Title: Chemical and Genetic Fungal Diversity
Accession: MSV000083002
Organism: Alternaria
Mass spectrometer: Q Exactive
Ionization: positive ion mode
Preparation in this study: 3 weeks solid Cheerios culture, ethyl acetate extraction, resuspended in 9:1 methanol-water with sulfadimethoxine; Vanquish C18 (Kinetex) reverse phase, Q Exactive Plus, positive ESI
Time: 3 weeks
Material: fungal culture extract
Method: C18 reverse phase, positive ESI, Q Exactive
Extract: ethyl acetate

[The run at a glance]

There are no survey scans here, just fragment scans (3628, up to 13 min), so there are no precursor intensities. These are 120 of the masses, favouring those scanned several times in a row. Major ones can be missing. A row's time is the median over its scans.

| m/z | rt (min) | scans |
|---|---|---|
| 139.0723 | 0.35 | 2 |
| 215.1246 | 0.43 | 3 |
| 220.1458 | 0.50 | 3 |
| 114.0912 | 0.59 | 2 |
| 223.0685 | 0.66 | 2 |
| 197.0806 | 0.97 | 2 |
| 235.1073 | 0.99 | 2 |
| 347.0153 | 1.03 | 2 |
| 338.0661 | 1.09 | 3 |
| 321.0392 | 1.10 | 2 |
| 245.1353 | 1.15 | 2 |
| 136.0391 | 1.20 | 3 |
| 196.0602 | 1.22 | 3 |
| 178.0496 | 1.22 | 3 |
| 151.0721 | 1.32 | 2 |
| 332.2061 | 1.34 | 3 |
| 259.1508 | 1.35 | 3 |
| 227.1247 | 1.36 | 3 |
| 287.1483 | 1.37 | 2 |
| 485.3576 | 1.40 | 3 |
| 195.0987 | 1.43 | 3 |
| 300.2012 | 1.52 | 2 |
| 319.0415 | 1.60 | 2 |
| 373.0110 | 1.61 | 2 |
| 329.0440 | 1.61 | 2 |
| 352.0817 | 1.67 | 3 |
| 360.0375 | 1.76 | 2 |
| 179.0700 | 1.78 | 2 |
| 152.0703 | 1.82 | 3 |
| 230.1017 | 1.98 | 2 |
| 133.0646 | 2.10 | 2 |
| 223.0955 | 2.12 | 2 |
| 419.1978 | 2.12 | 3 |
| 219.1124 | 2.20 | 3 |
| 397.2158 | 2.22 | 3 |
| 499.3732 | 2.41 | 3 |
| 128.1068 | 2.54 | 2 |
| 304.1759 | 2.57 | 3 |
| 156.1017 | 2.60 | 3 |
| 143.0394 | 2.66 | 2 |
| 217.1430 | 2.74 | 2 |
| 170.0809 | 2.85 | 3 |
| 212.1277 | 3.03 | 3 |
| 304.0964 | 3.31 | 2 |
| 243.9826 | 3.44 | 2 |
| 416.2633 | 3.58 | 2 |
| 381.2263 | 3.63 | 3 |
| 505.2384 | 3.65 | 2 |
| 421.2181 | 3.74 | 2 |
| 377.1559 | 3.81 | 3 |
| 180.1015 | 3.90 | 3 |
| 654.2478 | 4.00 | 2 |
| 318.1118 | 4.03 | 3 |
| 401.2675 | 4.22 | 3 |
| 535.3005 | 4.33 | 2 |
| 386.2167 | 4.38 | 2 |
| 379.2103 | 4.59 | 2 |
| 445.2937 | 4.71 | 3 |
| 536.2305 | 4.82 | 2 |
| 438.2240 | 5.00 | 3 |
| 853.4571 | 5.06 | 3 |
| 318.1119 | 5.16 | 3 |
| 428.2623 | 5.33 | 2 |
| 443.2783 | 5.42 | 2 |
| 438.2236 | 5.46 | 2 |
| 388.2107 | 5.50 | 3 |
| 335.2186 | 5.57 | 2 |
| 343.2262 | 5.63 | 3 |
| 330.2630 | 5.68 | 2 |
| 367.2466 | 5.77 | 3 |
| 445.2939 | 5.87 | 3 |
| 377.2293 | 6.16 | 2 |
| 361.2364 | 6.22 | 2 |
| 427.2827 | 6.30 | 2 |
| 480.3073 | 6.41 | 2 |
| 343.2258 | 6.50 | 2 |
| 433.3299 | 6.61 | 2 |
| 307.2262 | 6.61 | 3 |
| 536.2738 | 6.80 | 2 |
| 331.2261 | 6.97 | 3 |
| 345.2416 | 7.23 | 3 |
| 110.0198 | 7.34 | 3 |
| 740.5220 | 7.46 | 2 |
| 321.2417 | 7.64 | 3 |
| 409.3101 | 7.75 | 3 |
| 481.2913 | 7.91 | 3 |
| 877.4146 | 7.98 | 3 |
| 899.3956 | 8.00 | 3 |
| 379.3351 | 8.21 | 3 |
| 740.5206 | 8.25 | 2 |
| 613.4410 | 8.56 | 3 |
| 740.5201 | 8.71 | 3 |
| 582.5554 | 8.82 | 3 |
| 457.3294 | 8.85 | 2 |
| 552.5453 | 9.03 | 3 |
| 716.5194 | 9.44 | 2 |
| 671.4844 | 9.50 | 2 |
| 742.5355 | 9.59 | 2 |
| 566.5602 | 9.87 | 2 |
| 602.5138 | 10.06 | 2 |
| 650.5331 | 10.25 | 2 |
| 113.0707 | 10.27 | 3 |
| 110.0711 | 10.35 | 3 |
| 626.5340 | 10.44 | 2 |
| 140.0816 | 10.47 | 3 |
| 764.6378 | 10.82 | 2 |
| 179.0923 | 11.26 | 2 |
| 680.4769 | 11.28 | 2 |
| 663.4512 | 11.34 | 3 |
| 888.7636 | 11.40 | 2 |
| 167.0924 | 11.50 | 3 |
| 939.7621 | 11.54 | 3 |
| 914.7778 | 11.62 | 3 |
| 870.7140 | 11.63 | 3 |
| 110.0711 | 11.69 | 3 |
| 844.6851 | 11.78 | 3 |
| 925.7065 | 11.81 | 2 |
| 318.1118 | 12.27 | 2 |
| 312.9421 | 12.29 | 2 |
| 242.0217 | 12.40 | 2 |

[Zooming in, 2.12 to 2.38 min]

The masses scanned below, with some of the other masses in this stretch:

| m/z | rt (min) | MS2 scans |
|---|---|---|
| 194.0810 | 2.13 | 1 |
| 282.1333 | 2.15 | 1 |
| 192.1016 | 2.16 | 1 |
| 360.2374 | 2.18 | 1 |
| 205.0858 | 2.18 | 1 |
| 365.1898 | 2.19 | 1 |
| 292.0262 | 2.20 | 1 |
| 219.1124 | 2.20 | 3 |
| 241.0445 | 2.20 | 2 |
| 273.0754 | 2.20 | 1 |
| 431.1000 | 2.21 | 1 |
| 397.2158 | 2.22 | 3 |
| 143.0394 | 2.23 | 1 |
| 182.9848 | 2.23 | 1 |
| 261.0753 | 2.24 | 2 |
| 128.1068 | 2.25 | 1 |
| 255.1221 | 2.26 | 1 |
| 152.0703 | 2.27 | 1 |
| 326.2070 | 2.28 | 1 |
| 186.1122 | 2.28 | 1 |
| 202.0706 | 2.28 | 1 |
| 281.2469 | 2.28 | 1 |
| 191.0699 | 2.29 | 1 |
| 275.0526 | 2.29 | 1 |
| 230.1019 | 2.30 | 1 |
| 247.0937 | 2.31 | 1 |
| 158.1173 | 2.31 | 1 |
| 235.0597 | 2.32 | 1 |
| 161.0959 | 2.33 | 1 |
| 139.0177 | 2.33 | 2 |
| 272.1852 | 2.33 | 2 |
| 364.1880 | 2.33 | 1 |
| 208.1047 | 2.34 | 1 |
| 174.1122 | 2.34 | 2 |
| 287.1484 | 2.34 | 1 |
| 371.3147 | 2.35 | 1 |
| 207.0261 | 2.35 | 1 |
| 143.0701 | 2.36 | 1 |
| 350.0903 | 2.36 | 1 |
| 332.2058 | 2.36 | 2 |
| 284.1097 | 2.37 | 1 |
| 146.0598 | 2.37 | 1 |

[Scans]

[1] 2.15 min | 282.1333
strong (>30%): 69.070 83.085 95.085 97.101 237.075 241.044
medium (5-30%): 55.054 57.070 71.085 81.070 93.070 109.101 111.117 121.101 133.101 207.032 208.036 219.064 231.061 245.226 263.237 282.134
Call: C14H20NO5+; most likely C14H16O5 as [M+NH4]+. No structure assigned. Estimated probability 0.78.
Structure candidates for C14H16O5 [M+NH4]+, most likely first:
- ethyl 4,6-dimethoxy-3-methyl-1-benzofuran-2-carboxylate, CCOC(=O)c1oc2cc(OC)cc(OC)c2c1C: 0.12
- CCOC(=O)c1c(C)oc2cc(OCC)c(O)cc12: 0.08
- ethyl 5,6-dimethoxy-2-methyl-1-benzofuran-3-carboxylate, CCOC(=O)c1c(C)oc2cc(OC)c(OC)cc12: 0.08
- other: 0.72
Peak formulas, by exact mass:
- 55.054 C4H7+
- 57.070 C4H9+
- 69.070 C5H9+
- 71.085 C5H11+
- 81.070 C6H9+
- 83.085 C6H11+
- 93.070 C7H9+
- 95.085 C7H11+
- 97.101 C7H13+
- 109.101 C8H13+
- 111.117 C8H15+
- 133.101 C10H13+
- 208.036 C10H8O5+•
- 219.064 C12H11O4+
- 237.075 C12H13O5+ (loss of C2H7N)
- 282.134 C14H20NO5+ (precursor)

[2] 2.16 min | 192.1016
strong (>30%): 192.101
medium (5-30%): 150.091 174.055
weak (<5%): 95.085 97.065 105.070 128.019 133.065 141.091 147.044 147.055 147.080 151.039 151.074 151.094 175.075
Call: The ion is C11H14NO2+. Estimated probability 0.98.
Peak formulas, by exact mass:
- 95.085 C7H11+ (loss of C4H3NO2)
- 97.065 C6H9O+ (loss of C5H5NO)
- 105.070 C8H9+ (loss of C3H5NO2)
- 133.065 C9H9O+ (loss of C2H5NO)
- 147.044 C9H7O2+ (loss of C2H7N)
- 147.080 C10H11O+ (loss of CH3NO)
- 150.091 C9H12NO+ (loss of C2H2O)
- 175.075 C11H11O2+ (loss of NH3)
- 192.101 C11H14NO2+ (precursor)

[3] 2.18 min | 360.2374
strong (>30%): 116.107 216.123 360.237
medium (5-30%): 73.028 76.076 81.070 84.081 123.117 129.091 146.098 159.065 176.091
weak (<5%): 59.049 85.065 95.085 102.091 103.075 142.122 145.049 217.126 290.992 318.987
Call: C18H34NO6+; most likely C18H33NO6 as [M+H]+. No structure assigned. Estimated probability 0.93.
Peak formulas, by exact mass:
- 73.028 C3H5O2+
- 76.076 C3H10NO+
- 81.070 C6H9+
- 84.081 C5H10N+
- 102.091 C5H12NO+
- 116.107 C6H14NO+
- 123.117 C9H15+
- 129.091 C7H13O2+
- 142.122 C8H16NO+
- 145.049 C6H9O4+
- 159.065 C7H11O4+
- 176.091 C7H14NO4+
- 216.123 C10H18NO4+
- 360.237 C18H34NO6+ (precursor)

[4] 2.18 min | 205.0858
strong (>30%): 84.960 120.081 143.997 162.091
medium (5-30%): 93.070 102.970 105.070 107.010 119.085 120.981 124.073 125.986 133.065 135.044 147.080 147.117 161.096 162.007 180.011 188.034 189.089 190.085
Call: Neutral losses: CO2 to 161.096. Low-mass fragments fit 119.085 C9H11+, 105.070 C8H9+, 93.070 C7H9+.

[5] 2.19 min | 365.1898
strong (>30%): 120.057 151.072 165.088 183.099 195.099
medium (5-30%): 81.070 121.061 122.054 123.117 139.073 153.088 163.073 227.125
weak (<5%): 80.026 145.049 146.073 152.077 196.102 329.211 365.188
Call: Low-mass fragments fit 123.117 C9H15+, 81.070 C6H9+.

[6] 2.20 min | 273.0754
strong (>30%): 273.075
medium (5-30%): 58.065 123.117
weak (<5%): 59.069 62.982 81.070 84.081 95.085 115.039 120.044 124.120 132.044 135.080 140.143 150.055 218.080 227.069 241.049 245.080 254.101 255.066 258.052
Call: Ion formula probably C15H13O5+.

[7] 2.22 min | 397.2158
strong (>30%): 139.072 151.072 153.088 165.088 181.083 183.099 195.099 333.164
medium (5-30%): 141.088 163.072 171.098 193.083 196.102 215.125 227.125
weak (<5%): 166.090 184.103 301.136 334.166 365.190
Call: Ion formula probably C19H30N3O6+. The selected precursor is its M+1 isotope peak.

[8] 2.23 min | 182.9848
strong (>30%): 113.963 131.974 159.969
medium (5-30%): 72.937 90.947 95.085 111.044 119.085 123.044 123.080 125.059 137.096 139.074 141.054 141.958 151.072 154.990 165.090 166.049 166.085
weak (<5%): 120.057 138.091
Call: Reads as iron adduct ion (FeC5H7N2O2+). This scan alone may not settle the call. Estimated probability 0.92.

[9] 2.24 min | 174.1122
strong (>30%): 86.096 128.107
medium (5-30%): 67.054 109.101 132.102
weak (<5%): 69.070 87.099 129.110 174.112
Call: Tentatively N-acetyl-l-leucine, CC(=O)NC(CC(C)C)C(=O)O or a related isomer (C8H15NO3, [M+H]+). Estimated probability 0.64. Likely class: Carboxylic acids and derivatives.
Peak formulas, by exact mass:
- 67.054 C5H7+
- 86.096 C5H12N+ (loss of C3H4O3)
- 128.107 C7H14NO+ (loss of CH2O2)
- 132.102 C6H14NO2+ (loss of C2H2O)
- 174.112 C8H16NO3+ (precursor)

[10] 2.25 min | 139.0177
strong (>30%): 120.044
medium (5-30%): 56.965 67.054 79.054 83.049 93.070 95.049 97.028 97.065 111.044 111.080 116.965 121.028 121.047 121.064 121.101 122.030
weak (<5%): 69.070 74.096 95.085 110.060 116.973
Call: No annotation.

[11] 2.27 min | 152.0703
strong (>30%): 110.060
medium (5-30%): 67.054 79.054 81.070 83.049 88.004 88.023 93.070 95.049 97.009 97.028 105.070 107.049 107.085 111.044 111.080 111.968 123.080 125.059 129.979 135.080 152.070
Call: C8H10NO2+; most likely C8H9NO2 as [M+H]+. No structure assigned. Estimated probability 0.81.
Structure candidates for C8H9NO2 [M+H]+, most likely first:
- Acetaminophen, CC(=O)Nc1ccc(O)cc1: 0.30
- 3-Acetamidophenol, CC(=O)Nc1cccc(O)c1: 0.17
- other: 0.53
Peak formulas, by exact mass:
- 67.054 C5H7+ (loss of C3H3NO2)
- 79.054 C6H7+ (loss of C2H3NO2)
- 81.070 C6H9+ (loss of C2HNO2)
- 83.049 C5H7O+ (loss of C3H3NO)
- 93.070 C7H9+ (loss of CHNO2)
- 95.049 C6H7O+ (loss of C2H3NO)
- 97.028 C5H5O2+ (loss of C3H5N)
- 107.049 C7H7O+ (loss of CH3NO)
- 110.060 C6H8NO+ (loss of C2H2O)
- 111.044 C6H7O2+ (loss of C2H3N)
- 125.059 C7H9O2+ (loss of HCN)
- 152.070 C8H10NO2+ (precursor)

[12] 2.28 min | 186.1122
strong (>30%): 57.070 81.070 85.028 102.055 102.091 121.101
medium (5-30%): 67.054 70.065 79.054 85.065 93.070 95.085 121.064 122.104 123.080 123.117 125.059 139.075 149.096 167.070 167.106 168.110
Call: C9H16NO3+; most likely C9H15NO3 as [M+H]+. No structure assigned. Estimated probability 0.83.
Structure candidates for C9H15NO3 [M+H]+, most likely first:
- CC(=O)CC(=O)NC(=O)CC(C)C (in silico): 0.07
- 2-methyl-N-(3-oxobutanoyl)butanamide, CCC(C)C(=O)NC(=O)CC(C)=O: 0.06
- N-(3-oxobutanoyl)pentanamide, CCCCC(=O)NC(=O)CC(C)=O: 0.04
- other: 0.83
Peak formulas, by exact mass:
- 57.070 C4H9+
- 67.054 C5H7+
- 70.065 C4H8N+
- 79.054 C6H7+
- 81.070 C6H9+
- 85.028 C4H5O2+
- 85.065 C5H9O+
- 93.070 C7H9+ (loss of C2H7NO3)
- 95.085 C7H11+ (loss of C2H5NO3)
- 102.055 C4H8NO2+ (loss of C5H8O)
- 102.091 C5H12NO+ (loss of C4H4O2)
- 121.064 C8H9O+
- 123.080 C8H11O+ (loss of CH5NO2)
- 125.059 C7H9O2+ (loss of C2H7NO)
- 139.075 C8H11O2+ (loss of CH5NO)

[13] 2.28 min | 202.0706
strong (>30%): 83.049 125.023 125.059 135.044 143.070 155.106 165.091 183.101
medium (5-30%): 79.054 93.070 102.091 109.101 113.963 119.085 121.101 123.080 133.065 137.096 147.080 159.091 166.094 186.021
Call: Ion formula probably C8H12NO5+. This scan alone may not settle the call.

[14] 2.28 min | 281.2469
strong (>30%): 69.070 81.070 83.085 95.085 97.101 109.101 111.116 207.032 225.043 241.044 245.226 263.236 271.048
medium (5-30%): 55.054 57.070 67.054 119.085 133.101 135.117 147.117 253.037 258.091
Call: The ion is C18H33O2+. Estimated probability 1.00.
Peak formulas, by exact mass:
- 55.054 C4H7+
- 57.070 C4H9+
- 67.054 C5H7+
- 69.070 C5H9+
- 81.070 C6H9+
- 83.085 C6H11+
- 95.085 C7H11+
- 97.101 C7H13+
- 109.101 C8H13+
- 111.116 C8H15+
- 119.085 C9H11+
- 133.101 C10H13+
- 135.117 C10H15+
- 147.117 C11H15+
- 245.226 C18H29+ (loss of 2 H2O)
- 263.236 C18H31O+ (loss of H2O)

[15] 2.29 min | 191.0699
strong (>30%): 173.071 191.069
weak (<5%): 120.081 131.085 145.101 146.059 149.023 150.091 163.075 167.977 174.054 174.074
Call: The ion is C11H11O3+. This scan alone may not settle the call.

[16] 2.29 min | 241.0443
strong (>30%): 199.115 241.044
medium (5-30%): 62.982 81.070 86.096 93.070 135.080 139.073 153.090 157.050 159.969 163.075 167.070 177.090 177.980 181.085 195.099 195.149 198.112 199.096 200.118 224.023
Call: Low-mass fragments fit 157.050 C7H9O4+.

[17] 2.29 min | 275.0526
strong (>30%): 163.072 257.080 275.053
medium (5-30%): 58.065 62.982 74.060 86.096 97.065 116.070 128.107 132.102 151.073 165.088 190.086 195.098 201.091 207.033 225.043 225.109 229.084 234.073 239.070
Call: Low-mass fragments fit 116.070 C5H10NO2+, 97.065 C6H9O+, 74.060 C3H8NO+, 58.065 C3H8N+.

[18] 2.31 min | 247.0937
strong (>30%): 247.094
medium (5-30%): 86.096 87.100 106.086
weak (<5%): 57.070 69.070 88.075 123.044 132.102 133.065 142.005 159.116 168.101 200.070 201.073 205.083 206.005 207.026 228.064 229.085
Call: Neutral losses: C2H2O to 205.083. Low-mass fragments fit 106.086 C4H12NO2+, 88.075 C4H10NO+, 86.096 C5H12N+, 69.070 C5H9+, 57.070 C4H9+. Possible markers: 86.096 (leucine or isoleucine immonium).

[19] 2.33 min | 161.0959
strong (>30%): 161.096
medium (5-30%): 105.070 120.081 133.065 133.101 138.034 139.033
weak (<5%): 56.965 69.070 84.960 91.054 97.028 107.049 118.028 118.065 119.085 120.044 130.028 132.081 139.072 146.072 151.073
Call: Neutral losses: CO to 133.101, C2H4 to 133.065, C2H2O to 119.085. Low-mass fragments fit 133.101 C10H13+, 132.081 C9H10N+, 120.081 C8H10N+, 119.085 C9H11+, 118.065 C8H8N+, 107.049 C7H7O+, 105.070 C8H9+, 91.054 C7H7+, 69.070 C5H9+. Possible markers: 120.081 (phenylalanine immonium), 91.054 (benzyl or tropylium).

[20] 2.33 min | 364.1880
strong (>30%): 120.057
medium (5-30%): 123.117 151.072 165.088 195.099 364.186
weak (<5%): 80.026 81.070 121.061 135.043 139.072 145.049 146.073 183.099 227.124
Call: C17H31ClNO5+; most likely C17H30ClNO5 as [M+H]+. No structure assigned. Estimated probability 0.79.
Structure candidates for C17H30ClNO5 [M+H]+, most likely first:
- CC1(C)CC(OC(=O)CCC(=O)OCCO)CC(C)(C)N1CCCl (in silico): 0.18
- other: 0.82
Peak formulas, by exact mass:
- 120.057 C5H11ClN+
- 123.117 C9H15+
- 135.043 C8H7O2+
- 364.186 C17H31ClNO5+ (precursor)

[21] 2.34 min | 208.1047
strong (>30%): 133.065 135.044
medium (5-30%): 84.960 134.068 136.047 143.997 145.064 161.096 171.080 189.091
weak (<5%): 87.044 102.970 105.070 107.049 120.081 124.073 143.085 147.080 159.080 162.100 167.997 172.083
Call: The ion is C12H15O3+. The selected precursor is its M+1 isotope peak. Estimated probability 0.96.

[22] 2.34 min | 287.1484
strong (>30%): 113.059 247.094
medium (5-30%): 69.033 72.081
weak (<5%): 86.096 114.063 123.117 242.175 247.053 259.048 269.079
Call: Tentatively C=C(C)C(=O)OCCOCCOCCOC(=O)C(=C)C (C14H22O6, [M+H]+).

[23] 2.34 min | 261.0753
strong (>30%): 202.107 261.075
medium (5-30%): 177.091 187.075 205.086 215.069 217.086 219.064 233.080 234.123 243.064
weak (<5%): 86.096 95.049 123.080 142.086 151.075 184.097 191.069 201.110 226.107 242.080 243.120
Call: Ion formula probably C14H13O5+. Estimated probability 0.77.
Peak formulas, by exact mass:
- 95.049 C6H7O+
- 177.091 C11H13O2+ (loss of C3O3)
- 187.075 C12H11O2+ (loss of C2H2O3)
- 191.069 C11H11O3+ (loss of C3H2O2)
- 205.086 C12H13O3+ (loss of C2O2)
- 215.069 C13H11O3+ (loss of CH2O2)
- 217.086 C13H13O3+ (loss of CO2)
- 219.064 C12H11O4+ (loss of C2H2O)
- 233.080 C13H13O4+ (loss of CO)
- 243.064 C14H11O4+ (loss of H2O)
- 261.075 C14H13O5+ (precursor)

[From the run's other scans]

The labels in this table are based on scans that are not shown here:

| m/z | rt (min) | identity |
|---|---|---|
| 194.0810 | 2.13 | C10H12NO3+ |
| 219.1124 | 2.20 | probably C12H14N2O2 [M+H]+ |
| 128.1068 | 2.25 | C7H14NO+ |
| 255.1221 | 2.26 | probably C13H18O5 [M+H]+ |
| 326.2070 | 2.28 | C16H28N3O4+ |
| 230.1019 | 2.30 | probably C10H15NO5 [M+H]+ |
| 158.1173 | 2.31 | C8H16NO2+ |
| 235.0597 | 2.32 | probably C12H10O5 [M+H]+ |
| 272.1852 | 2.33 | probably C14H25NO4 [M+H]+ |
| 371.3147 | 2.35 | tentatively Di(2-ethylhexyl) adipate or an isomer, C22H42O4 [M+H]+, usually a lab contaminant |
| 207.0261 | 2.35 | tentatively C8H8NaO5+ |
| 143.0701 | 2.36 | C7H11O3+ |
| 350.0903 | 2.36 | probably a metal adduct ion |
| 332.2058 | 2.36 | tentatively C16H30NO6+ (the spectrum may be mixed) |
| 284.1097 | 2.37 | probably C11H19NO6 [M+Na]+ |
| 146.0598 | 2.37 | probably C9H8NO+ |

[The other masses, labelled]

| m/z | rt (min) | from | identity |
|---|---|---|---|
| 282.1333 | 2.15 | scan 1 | probably C14H16O5 [M+NH4]+ |
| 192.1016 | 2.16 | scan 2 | C11H14NO2+ |
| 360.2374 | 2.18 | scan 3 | probably C18H33NO6 [M+H]+ |
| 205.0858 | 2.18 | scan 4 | unknown |
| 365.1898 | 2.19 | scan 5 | unknown |
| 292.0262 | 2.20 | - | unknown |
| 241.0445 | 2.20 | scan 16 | unknown |
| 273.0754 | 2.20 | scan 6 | tentatively C15H13O5+ |
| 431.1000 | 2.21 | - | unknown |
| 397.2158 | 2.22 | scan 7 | perhaps an isotope peak of C19H30N3O6+ |
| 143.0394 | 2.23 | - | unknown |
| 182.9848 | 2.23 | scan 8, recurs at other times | probably an iron adduct ion (perhaps background, or a peak's tail) |
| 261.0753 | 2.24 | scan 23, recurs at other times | tentatively C14H13O5+ (perhaps background, or a peak's tail) |
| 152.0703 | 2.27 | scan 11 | probably C8H9NO2 [M+H]+ |
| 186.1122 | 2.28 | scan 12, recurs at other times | probably C9H15NO3 [M+H]+ (perhaps background, or a peak's tail) |
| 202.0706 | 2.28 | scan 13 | tentatively C8H12NO5+ |
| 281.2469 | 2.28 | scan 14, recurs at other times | C18H33O2+ (perhaps background, or a peak's tail) |
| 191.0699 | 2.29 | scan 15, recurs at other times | probably C11H11O3+ (perhaps background, or a peak's tail) |
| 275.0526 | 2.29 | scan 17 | unknown |
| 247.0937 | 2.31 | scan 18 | unknown |
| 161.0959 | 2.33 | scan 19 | unknown |
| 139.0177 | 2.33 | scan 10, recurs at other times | unknown (perhaps background, or a peak's tail) |
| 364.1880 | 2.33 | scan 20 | probably C17H30ClNO5 [M+H]+ |
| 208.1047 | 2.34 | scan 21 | perhaps an isotope peak of C12H15O3+ |
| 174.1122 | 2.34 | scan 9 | tentatively N-acetyl-l-leucine or an isomer, C8H15NO3 [M+H]+ |
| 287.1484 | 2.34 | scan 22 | tentatively C=C(C)C(=O)OCCOCCOCCOC(=O)C(=C)C, C14H22O6 [M+H]+, usually a lab contaminant |